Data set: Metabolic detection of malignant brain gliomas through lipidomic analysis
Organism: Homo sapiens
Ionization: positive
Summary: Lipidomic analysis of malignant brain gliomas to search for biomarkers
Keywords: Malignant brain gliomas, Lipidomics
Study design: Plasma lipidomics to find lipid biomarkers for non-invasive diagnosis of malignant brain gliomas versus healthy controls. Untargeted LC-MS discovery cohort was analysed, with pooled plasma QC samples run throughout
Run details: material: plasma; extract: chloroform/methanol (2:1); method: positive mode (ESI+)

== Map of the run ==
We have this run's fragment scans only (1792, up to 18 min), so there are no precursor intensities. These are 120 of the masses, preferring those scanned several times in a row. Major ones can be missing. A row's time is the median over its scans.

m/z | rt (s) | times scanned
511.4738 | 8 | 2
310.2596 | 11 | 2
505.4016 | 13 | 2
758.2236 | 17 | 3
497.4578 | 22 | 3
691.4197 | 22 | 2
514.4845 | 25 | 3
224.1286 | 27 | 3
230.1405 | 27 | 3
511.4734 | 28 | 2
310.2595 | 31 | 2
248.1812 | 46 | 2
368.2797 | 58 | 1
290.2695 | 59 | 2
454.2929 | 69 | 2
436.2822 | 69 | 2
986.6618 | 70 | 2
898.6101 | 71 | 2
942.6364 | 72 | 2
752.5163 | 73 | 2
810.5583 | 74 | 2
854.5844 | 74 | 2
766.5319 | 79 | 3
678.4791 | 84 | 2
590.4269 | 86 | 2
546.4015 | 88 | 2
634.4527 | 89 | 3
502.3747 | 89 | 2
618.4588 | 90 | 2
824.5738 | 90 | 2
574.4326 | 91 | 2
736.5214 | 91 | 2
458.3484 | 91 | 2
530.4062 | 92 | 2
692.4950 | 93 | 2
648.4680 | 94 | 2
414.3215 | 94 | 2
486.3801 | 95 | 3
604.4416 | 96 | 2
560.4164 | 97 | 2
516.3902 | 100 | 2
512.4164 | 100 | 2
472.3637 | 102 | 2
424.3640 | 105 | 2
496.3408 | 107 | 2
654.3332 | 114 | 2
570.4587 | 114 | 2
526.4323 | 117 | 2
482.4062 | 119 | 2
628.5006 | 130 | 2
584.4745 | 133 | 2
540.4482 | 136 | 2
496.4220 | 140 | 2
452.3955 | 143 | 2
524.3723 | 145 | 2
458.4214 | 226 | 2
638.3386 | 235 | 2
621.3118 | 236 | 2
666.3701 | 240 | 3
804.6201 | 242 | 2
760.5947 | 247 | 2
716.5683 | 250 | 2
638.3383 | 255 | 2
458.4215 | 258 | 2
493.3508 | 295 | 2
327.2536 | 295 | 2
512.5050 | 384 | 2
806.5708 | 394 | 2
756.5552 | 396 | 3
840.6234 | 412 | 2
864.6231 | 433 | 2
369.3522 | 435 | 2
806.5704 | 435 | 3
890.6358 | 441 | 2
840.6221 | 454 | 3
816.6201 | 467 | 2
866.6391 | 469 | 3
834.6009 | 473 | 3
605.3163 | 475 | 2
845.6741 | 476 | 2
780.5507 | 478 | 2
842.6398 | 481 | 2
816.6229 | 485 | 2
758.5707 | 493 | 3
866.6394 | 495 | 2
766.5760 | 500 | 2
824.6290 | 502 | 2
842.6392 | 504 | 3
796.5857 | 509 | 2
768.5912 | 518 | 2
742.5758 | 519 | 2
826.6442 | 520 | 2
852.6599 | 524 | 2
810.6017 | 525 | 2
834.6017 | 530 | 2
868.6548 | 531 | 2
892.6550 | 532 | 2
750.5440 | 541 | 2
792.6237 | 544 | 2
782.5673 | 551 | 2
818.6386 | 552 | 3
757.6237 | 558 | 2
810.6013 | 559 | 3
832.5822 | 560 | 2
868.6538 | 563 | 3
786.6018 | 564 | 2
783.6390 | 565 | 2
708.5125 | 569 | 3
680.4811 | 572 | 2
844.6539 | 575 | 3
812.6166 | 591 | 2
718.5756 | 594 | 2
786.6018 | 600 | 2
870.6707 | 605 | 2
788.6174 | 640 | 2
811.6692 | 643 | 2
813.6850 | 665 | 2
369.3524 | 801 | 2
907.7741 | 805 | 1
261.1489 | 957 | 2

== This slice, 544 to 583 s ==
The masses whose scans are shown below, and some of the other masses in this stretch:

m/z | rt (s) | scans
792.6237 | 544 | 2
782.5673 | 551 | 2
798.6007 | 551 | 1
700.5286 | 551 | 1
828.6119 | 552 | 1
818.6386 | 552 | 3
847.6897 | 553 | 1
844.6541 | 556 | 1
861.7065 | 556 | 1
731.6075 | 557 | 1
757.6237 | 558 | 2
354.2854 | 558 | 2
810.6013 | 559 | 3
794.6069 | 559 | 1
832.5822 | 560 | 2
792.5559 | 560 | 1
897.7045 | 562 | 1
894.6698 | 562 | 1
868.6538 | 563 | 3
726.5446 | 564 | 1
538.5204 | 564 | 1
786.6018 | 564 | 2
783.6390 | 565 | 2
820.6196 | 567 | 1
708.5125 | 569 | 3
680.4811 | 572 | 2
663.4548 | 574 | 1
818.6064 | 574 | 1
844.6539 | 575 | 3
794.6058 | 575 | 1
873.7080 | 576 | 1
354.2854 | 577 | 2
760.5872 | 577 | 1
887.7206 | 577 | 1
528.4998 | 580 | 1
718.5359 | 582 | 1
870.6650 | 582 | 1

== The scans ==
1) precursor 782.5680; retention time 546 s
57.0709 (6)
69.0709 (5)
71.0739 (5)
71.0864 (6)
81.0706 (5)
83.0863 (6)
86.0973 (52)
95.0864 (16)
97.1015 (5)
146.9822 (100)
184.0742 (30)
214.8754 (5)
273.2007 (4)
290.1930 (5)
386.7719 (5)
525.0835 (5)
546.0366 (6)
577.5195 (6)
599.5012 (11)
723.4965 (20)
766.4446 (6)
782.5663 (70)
Tentative: PC 34:1 (C42H82NO8P, [M+Na]+). Only the total of carbons and double bonds is known. Class: phosphatidylcholine.
Peak assignments:
- m/z 71.0864 C5H11+
- m/z 81.0706 C6H9+
- m/z 83.0863 C6H11+
- m/z 86.0973 C5H12N+
- m/z 95.0864 C7H11+
- m/z 97.1015 C7H13+
- m/z 146.9822 C2H5NaO4P+
- m/z 577.5195 C35H70NaO4+
- m/z 723.4965 C39H73NaO8P+ loss of C3H9N
- m/z 782.5663 C42H82NNaO8P+ (precursor)

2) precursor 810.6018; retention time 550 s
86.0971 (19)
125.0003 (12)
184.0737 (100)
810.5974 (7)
PC 38:4, C46H84NO8P, [M+H]+; phosphatidylcholine by its class-specific fragments. Sum composition; the individual chains are not resolved.
Peak assignments:
- m/z 86.0971 C5H12N+
- m/z 125.0003 C2H6O4P+
- m/z 184.0737 C5H15NO4P+
- m/z 810.5974 C46H85NO8P+ (precursor)

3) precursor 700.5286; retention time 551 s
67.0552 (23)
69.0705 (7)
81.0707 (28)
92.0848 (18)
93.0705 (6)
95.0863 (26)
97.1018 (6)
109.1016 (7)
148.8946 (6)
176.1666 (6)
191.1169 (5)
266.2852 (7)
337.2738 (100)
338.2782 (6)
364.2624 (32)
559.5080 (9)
Composition C39H75NO7P+; not identified further.

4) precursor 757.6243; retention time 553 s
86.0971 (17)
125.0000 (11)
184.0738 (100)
sphingomyelin; SM 38:2;O2; C43H85N2O6P; [M+H]+. Only the total of carbons and double bonds is known.
Peak assignments:
- m/z 86.0971 C5H12N+
- m/z 125.0000 C2H6O4P+
- m/z 184.0738 C5H15NO4P+

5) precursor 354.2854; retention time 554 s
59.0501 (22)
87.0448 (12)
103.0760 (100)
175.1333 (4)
Likely formula C17H36O6 ([M+NH4]+, ion C17H40NO6+). (p = 0.95). Class: Organooxygen compounds.
Peak assignments:
- m/z 59.0501 C3H7O+
- m/z 87.0448 C4H7O2+
- m/z 103.0760 C5H11O2+
- m/z 175.1333 C9H19O3+
Ranked candidates for C17H36O6 [M+NH4]+:
- 0.42 CCCCOCCOCCOCOCCOCCOCCCC
- 0.58 other

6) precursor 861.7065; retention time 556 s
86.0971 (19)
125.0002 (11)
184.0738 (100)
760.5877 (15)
Likely formula C48H94NO8P ([M+NH4]+, ion C48H98N2O8P+). (p = 0.77).
Peak assignments:
- m/z 86.0971 C5H12N+
- m/z 125.0002 C2H6O4P+
- m/z 184.0738 C5H15NO4P+
- m/z 760.5877 C42H83NO8P+ loss of C6H15N

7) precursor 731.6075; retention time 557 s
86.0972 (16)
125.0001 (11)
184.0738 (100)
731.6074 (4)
Lipid: SM 36:1;O2 (C41H83N2O6P, [M+H]+).
Peak assignments:
- m/z 86.0972 C5H12N+
- m/z 125.0001 C2H6O4P+
- m/z 184.0738 C5H15NO4P+
- m/z 731.6074 C41H84N2O6P+ (precursor)

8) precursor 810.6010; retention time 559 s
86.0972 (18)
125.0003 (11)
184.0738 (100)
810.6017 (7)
Level 3: PC 38:4 | C46H84NO8P | [M+H]+. Only the total of carbons and double bonds is known.
Peak assignments:
- m/z 86.0972 C5H12N+
- m/z 125.0003 C2H6O4P+
- m/z 184.0738 C5H15NO4P+
- m/z 810.6017 C46H85NO8P+ (precursor)

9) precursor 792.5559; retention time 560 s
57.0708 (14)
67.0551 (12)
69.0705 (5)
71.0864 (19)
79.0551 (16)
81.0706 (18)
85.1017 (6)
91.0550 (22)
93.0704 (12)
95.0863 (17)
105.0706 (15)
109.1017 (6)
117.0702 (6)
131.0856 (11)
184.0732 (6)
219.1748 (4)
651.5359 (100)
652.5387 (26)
Composition C45H79NO8P+; not identified further. (p = 0.98). Class: Glycerophospholipids.
Peak assignments:
- m/z 57.0708 C4H9+
- m/z 67.0551 C5H7+
- m/z 69.0705 C5H9+
- m/z 71.0864 C5H11+
- m/z 79.0551 C6H7+
- m/z 81.0706 C6H9+
- m/z 85.1017 C6H13+
- m/z 91.0550 C7H7+
- m/z 93.0704 C7H9+
- m/z 95.0863 C7H11+
- m/z 105.0706 C8H9+
- m/z 109.1017 C8H13+
- m/z 117.0702 C9H9+
- m/z 131.0856 C10H11+
- m/z 219.1748 C15H23O+

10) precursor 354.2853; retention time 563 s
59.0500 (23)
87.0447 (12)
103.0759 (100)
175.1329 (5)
Likely formula C17H36O6 ([M+NH4]+, ion C17H40NO6+). (p = 0.95). Class: Organooxygen compounds.
Peak assignments:
- m/z 59.0500 C3H7O+
- m/z 87.0447 C4H7O2+
- m/z 103.0759 C5H11O2+
- m/z 175.1329 C9H19O3+
Ranked candidates for C17H36O6 [M+NH4]+:
- 0.42 CCCCOCCOCCOCOCCOCCOCCCC
- 0.58 other

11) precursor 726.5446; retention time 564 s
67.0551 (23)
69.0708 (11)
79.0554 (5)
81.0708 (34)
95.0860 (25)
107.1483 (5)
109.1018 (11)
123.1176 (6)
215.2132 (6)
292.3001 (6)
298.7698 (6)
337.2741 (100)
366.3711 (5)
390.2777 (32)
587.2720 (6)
Composition C41H77NO7P+; not identified further. (p = 1.00). Class: Glycerophospholipids.
Peak assignments:
- m/z 67.0551 C5H7+
- m/z 69.0708 C5H9+
- m/z 79.0554 C6H7+
- m/z 81.0708 C6H9+
- m/z 95.0860 C7H11+
- m/z 109.1018 C8H13+
- m/z 123.1176 C9H15+
- m/z 390.2777 C20H41NO4P+

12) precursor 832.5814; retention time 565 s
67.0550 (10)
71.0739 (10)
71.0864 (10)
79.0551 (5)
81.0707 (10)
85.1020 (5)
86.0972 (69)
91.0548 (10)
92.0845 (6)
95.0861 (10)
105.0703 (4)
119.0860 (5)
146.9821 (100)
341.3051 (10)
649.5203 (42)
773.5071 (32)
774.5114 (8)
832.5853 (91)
This mass peaks at the same time as that of scan 2, and the two masses fit one molecule, C46H84NO8P, as [M+H]+ there and [M+Na]+ here. So this ion is probably C46H84NNaO8P+.
Peak assignments:
- m/z 67.0550 C5H7+
- m/z 71.0864 C5H11+
- m/z 79.0551 C6H7+
- m/z 81.0707 C6H9+
- m/z 85.1020 C6H13+
- m/z 86.0972 C5H12N+
- m/z 91.0548 C7H7+
- m/z 95.0861 C7H11+
- m/z 105.0703 C8H9+
- m/z 119.0860 C9H11+
- m/z 146.9821 C2H5NaO4P+
- m/z 832.5853 C46H84NNaO8P+ (precursor)

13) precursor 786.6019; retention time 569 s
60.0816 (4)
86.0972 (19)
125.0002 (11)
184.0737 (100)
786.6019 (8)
phosphatidylcholine; PC 36:2; C44H84NO8P; [M+H]+. Only the total of carbons and double bonds is known.
Peak assignments:
- m/z 60.0816 C3H10N+
- m/z 86.0972 C5H12N+
- m/z 125.0002 C2H6O4P+
- m/z 184.0737 C5H15NO4P+
- m/z 786.6019 C44H85NO8P+ (precursor)

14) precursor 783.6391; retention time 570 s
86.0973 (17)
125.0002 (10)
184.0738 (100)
SM 40:3;O2, C45H87N2O6P, [M+H]+; sphingomyelin by its class-specific fragments. Sum composition; the individual chains are not resolved.
Peak assignments:
- m/z 86.0973 C5H12N+
- m/z 125.0002 C2H6O4P+
- m/z 184.0738 C5H15NO4P+

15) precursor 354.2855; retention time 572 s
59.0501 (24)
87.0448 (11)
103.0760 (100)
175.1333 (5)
Likely formula C17H36O6 ([M+NH4]+, ion C17H40NO6+). (p = 0.95). Class: Organooxygen compounds.
Peak assignments:
- m/z 59.0501 C3H7O+
- m/z 87.0448 C4H7O2+
- m/z 103.0760 C5H11O2+
- m/z 175.1333 C9H19O3+
Ranked candidates for C17H36O6 [M+NH4]+:
- 0.42 CCCCOCCOCCOCOCCOCCOCCCC
- 0.58 other

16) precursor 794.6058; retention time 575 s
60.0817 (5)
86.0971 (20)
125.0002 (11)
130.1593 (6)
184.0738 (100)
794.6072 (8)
Level 3: PC O-38:5 | C46H84NO7P | [M+H]+. Sum composition; the individual chains are not resolved.
Peak assignments:
- m/z 60.0817 C3H10N+
- m/z 86.0971 C5H12N+
- m/z 125.0002 C2H6O4P+
- m/z 130.1593 C8H20N+
- m/z 184.0738 C5H15NO4P+
- m/z 794.6072 C46H85NO7P+ (precursor)

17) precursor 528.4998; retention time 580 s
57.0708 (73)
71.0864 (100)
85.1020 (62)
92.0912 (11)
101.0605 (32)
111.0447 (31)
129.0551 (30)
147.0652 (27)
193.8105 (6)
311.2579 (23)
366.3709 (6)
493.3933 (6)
Likely formula C32H62O4 ([M+NH4]+, ion C32H66NO4+). (p = 0.97). Class: Fatty Acyls.
Peak assignments:
- m/z 57.0708 C4H9+
- m/z 71.0864 C5H11+
- m/z 85.1020 C6H13+
- m/z 101.0605 C5H9O2+
- m/z 111.0447 C6H7O2+
- m/z 129.0551 C6H9O3+
- m/z 147.0652 C6H11O4+
Ranked candidates for C32H62O4 [M+NH4]+:
- 0.23 bis(11-methyldodecyl) hexanedioate, CC(C)CCCCCCCCCCOC(=O)CCCCC(=O)OCCCCCCCCCCC(C)C
- 0.06 ditridecyl hexanedioate, CCCCCCCCCCCCCOC(=O)CCCCC(=O)OCCCCCCCCCCCCC
- 0.05 bis(3-butylnonyl) hexanedioate, CCCCCCC(CCCC)CCOC(=O)CCCCC(=O)OCCC(CCCC)CCCCCC
- 0.66 other

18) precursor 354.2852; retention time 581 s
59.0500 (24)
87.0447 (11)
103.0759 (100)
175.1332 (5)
Likely formula C17H36O6 ([M+NH4]+, ion C17H40NO6+). (p = 0.95). Class: Organooxygen compounds.
Peak assignments:
- m/z 59.0500 C3H7O+
- m/z 87.0447 C4H7O2+
- m/z 103.0759 C5H11O2+
- m/z 175.1332 C9H19O3+
Ranked candidates for C17H36O6 [M+NH4]+:
- 0.42 CCCCOCCOCCOCOCCOCCOCCCC
- 0.58 other

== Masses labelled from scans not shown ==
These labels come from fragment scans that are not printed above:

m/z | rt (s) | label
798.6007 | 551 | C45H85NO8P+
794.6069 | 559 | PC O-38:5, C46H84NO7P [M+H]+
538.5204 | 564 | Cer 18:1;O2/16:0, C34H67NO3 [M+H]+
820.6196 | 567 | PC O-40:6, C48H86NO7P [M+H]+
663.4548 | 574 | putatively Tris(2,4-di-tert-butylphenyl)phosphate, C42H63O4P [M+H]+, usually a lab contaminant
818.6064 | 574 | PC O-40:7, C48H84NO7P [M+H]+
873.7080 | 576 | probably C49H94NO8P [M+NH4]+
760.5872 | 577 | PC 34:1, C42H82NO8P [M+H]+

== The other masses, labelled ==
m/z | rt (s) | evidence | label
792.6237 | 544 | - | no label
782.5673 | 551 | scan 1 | tentatively PC 34:1 or an isomer, C42H82NO8P [M+Na]+
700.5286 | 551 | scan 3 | probably C39H75NO7P+
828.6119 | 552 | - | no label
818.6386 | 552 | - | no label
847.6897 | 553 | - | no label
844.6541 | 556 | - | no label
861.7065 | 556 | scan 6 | probably C48H94NO8P [M+NH4]+
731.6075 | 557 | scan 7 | SM 36:1;O2, C41H83N2O6P [M+H]+
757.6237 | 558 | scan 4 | SM 38:2;O2, C43H85N2O6P [M+H]+
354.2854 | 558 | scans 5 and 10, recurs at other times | probably C17H36O6 [M+NH4]+ (perhaps background, or a peak's tail)
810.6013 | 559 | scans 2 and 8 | PC 38:4, C46H84NO8P [M+H]+
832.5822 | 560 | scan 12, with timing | probably [M+Na]+ of the molecule that gives 810.6013 (PC 38:4)
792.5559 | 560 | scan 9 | C45H79NO8P+
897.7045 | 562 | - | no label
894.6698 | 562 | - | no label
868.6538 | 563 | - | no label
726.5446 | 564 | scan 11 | C41H77NO7P+
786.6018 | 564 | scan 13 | PC 36:2, C44H84NO8P [M+H]+
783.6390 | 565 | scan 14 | SM 40:3;O2, C45H87N2O6P [M+H]+
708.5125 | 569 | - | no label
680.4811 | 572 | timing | probably [M+NH4]+ of the molecule that gives 663.4548 (putatively Tris(2,4-di-tert-butylphenyl)phosphate), usually a lab contaminant
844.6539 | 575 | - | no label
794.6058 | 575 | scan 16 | PC O-38:5, C46H84NO7P [M+H]+
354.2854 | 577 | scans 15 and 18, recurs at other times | probably C17H36O6 [M+NH4]+ (perhaps background, or a peak's tail)
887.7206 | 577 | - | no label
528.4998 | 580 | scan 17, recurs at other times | probably C32H62O4 [M+NH4]+ (perhaps background, or a peak's tail)
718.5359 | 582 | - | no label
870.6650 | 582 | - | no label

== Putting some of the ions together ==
- At 559 s, 2 masses probably come from one molecule, PC 38:4 (C46H84NO8P): 810.6013 [M+H]+ and 832.5822 [M+Na]+.
- At 574 s, 2 masses probably come from one molecule, putatively Tris(2,4-di-tert-butylphenyl)phosphate (C42H63O4P), usually a lab contaminant: 663.4548 [M+H]+ and 680.4811 [M+NH4]+.